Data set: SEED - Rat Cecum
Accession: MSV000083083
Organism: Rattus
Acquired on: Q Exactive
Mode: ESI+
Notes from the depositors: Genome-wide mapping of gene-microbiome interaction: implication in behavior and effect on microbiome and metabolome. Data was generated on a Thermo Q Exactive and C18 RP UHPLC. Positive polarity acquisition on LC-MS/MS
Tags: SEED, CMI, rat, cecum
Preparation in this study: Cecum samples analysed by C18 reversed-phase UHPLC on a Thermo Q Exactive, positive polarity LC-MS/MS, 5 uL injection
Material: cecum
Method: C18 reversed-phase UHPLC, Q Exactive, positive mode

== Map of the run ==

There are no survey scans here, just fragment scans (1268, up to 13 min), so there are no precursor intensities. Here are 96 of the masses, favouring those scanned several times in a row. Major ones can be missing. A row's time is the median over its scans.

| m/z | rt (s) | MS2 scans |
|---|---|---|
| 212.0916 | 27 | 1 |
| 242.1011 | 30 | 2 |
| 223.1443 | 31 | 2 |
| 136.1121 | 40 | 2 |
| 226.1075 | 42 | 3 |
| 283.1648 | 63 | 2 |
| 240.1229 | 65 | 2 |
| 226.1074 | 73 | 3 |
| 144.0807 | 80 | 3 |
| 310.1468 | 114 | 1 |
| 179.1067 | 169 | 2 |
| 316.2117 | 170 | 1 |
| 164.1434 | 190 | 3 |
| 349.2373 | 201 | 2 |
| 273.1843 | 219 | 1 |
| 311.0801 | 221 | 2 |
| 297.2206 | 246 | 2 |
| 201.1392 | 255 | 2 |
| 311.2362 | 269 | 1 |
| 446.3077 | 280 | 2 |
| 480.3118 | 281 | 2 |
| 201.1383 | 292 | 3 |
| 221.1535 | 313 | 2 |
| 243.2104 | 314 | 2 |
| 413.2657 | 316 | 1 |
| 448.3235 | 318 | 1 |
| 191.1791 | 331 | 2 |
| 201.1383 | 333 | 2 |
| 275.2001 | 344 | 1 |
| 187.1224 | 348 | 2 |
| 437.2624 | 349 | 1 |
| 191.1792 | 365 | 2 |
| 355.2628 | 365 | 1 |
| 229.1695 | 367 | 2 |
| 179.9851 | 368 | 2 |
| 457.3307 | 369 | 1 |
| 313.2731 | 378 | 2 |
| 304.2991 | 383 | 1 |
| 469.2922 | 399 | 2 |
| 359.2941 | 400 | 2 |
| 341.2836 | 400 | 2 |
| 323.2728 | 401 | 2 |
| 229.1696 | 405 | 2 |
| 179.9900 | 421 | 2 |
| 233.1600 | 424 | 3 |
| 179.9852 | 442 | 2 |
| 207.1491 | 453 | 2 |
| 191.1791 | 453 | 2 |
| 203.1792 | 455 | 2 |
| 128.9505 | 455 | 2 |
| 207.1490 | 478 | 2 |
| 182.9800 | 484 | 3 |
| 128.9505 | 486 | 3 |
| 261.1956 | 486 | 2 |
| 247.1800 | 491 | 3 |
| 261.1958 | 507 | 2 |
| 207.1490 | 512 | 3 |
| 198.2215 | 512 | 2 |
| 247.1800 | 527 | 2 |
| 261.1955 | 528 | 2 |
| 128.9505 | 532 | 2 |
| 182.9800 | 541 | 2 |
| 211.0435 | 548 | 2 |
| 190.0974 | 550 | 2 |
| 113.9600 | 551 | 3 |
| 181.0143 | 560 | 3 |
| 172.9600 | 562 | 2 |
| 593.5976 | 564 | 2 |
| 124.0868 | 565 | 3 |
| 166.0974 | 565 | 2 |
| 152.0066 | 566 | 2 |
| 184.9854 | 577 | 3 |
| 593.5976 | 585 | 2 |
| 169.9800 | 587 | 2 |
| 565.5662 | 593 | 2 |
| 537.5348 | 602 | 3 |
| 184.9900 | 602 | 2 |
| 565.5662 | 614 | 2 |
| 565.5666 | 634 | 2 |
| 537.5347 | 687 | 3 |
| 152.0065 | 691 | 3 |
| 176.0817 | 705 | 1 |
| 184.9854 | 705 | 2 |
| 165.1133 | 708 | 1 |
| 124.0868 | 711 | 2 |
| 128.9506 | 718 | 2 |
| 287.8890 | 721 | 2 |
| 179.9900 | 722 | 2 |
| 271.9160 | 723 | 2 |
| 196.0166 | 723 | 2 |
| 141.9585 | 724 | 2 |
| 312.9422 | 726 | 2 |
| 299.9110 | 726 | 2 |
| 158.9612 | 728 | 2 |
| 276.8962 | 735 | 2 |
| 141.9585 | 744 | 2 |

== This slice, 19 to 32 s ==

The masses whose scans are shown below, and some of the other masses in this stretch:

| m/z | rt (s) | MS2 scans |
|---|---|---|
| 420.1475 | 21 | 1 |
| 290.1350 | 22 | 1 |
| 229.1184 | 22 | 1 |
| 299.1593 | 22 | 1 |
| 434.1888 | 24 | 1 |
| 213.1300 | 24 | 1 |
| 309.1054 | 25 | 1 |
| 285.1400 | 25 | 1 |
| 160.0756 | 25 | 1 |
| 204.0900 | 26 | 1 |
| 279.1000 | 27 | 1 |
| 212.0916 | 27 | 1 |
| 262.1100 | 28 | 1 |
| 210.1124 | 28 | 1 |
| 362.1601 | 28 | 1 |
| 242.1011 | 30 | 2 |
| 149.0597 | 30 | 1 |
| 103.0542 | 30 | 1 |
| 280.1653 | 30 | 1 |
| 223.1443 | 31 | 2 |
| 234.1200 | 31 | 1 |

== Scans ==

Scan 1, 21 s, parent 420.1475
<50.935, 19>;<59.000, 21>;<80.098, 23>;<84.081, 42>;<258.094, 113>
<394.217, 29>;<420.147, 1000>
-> Best ion formula, uncertain: C15H27NNaO11+. A better scan would help confirm this. Estimated probability 0.79.
Chance of each structure for C15H27NO11 [M+Na]+: 0.12 COC1OC(CO)C(O)C(OC2OC(CO)C(O)C(O)C2O)C1NC(C)=O; 0.08 beta-Galp-(1->4)-GlcpNAc-OMe, COC1OC(CO)C(OC2OC(CO)C(O)C(O)C2O)C(O)C1NC(C)=O; 0.05 COCC1OC(O)C(NC(C)=O)C(OC2OC(CO)C(O)C(O)C2O)C1O; 0.04 C=C(N)COCC1OC(OC2(CO)OC(CO)C(O)C2O)C(O)C(O)C1O; 0.71 other
Peaks: m/z 84.081 C5H10N+; m/z 258.094 C9H17NNaO6+; m/z 420.147 C15H27NNaO11+ (precursor)

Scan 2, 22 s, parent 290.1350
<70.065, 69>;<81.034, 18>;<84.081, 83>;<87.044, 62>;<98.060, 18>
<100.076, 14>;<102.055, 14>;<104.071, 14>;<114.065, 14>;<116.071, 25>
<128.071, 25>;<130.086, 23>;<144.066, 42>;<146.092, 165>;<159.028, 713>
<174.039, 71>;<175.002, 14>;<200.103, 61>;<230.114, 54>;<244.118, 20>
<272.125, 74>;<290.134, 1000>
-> Best ion formula, uncertain: C11H20N3O6+. A better scan would help confirm this. Estimated probability 0.80.
Peaks: m/z 70.065 C4H8N+; m/z 84.081 C5H10N+; m/z 87.044 C4H7O2+; m/z 144.066 C6H10NO3+; m/z 146.092 C5H12N3O2+; m/z 159.028 C4H5N3O4+•; m/z 174.039 C6H8NO5+; m/z 200.103 C8H14N3O3+ (C3H6O3 lost); m/z 230.114 C9H16N3O4+ (C2H4O2 lost); m/z 272.125 C11H18N3O5+ (H2O lost); m/z 290.134 C11H20N3O6+ (precursor)

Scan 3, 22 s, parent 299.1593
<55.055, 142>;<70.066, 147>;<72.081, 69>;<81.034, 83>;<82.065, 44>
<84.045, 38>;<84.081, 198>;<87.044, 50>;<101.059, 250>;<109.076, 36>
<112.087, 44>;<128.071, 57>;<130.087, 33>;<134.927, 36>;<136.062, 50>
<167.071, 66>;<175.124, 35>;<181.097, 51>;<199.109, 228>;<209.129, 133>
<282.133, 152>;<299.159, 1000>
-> Best ion formula, uncertain: C14H23N2O5+. A better scan would help confirm this. Estimated probability 0.81.
Peaks: m/z 55.055 C4H7+; m/z 70.066 C4H8N+; m/z 72.081 C4H10N+; m/z 81.034 C5H5O+; m/z 82.065 C5H8N+; m/z 84.045 C4H6NO+; m/z 84.081 C5H10N+; m/z 87.044 C4H7O2+; m/z 101.059 C5H9O2+; m/z 109.076 C6H9N2+; m/z 128.071 C6H10NO2+; m/z 130.087 C6H12NO2+; m/z 136.062 C7H8N2O+•; m/z 167.071 C9H11O3+; m/z 181.097 C9H13N2O2+; m/z 199.109 C9H15N2O3+; m/z 209.129 C11H17N2O2+ (C3H6O3 lost); m/z 282.133 C14H20NO5+ (NH3 lost); m/z 299.159 C14H23N2O5+ (precursor)

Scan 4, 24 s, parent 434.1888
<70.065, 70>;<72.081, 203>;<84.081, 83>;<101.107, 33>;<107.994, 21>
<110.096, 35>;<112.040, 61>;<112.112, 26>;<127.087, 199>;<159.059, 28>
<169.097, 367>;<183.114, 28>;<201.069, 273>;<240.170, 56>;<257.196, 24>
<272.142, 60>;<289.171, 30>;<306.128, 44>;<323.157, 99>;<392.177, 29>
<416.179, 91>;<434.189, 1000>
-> C17H32N5O4S2+; most likely C17H31N5O4S2 as [M+H]+. No structure assigned. Estimated probability 0.86. Likely class: Carboxylic acids and derivatives.
Peaks: m/z 70.065 C4H8N+; m/z 72.081 C4H10N+; m/z 84.081 C5H10N+; m/z 101.107 C5H13N2+; m/z 107.994 C2H6NS2+; m/z 110.096 C7H12N+; m/z 112.040 C5H6NO2+; m/z 112.112 C7H14N+; m/z 127.087 C6H11N2O+; m/z 159.059 C6H11N2OS+; m/z 169.097 C8H13N2O2+; m/z 183.114 C9H15N2O2+; m/z 240.170 C12H22N3O2+; m/z 272.142 C12H22N3O2S+; m/z 323.157 C12H27N4O2S2+; m/z 392.177 C15H30N5O3S2+ (C2H2O lost); m/z 416.179 C17H30N5O3S2+ (H2O lost); m/z 434.189 C17H32N5O4S2+ (precursor)

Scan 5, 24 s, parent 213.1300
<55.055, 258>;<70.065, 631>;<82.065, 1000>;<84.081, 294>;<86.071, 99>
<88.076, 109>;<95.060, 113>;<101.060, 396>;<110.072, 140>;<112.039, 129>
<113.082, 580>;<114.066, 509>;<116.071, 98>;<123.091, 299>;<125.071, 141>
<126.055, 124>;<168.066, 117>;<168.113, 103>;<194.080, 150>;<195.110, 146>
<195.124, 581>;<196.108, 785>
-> Small ions: 55.055 C4H7+. No formula scored well. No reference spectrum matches.

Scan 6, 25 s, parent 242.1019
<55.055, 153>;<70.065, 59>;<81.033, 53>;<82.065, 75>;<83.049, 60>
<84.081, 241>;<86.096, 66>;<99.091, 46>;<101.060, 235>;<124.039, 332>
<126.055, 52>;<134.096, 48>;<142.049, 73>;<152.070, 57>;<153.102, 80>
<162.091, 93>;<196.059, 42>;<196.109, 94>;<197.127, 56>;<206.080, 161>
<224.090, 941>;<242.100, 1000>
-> Neutral losses: 2 H2O to 206.080. Small ions: 152.070 C8H10NO2+, 142.049 C6H8NO3+, 134.096 C9H12N+, 126.055 C6H8NO2+, 124.039 C6H6NO2+, 101.060 C5H9O2+, 86.096 C5H12N+, 84.081 C5H10N+, 83.049 C5H7O+, 82.065 C5H8N+, 81.033 C5H5O+, 70.065 C4H8N+, 55.055 C4H7+. Possible markers: 84.081 (lysine or pipecolate immonium). No formula scored well. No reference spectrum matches.

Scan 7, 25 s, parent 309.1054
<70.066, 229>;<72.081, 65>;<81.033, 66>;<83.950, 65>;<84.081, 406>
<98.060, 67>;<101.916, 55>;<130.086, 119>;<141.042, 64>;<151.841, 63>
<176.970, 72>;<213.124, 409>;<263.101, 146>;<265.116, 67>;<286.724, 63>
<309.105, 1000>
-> Best ion formula, uncertain: C12H18N2NaO6+. Another ion of the same compound would help confirm this. Estimated probability 0.61.
Peaks: m/z 70.066 C4H8N+; m/z 72.081 C4H10N+; m/z 81.033 C5H5O+; m/z 84.081 C5H10N+; m/z 98.060 C5H8NO+; m/z 130.086 C6H12NO2+; m/z 141.042 C7H6N2Na+; m/z 213.124 C10H17N2O3+ (C2HNaO3 lost); m/z 265.116 C11H18N2NaO4+ (CO2 lost); m/z 309.105 C12H18N2NaO6+ (precursor)

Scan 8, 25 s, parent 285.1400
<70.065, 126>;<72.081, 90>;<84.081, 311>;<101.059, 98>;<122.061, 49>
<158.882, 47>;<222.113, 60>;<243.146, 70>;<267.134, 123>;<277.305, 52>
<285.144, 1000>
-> Small ions: 101.059 C5H9O2+, 84.081 C5H10N+, 72.081 C4H10N+, 70.065 C4H8N+. Possible markers: 84.081 (lysine or pipecolate immonium), 70.065 (proline immonium). No formula scored well. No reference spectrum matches.

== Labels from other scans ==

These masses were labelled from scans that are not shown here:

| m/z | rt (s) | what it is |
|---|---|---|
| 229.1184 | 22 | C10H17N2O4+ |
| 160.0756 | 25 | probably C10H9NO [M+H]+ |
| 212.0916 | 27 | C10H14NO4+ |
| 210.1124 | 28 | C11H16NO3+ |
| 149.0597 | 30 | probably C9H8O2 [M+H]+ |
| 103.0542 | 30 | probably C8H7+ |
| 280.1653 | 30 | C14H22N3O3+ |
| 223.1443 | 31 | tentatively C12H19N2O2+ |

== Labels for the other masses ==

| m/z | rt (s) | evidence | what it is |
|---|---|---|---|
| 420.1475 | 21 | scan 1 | tentatively C15H27NNaO11+ |
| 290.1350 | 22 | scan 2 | tentatively C11H20N3O6+ |
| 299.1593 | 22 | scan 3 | tentatively C14H23N2O5+ |
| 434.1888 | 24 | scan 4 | probably C17H31N5O4S2 [M+H]+ |
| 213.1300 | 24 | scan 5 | unassigned |
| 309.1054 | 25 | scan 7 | tentatively C12H18N2NaO6+ |
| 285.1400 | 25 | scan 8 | unassigned |
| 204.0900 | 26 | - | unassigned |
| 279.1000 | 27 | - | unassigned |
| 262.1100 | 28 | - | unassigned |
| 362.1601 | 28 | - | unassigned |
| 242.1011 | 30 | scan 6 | unassigned |
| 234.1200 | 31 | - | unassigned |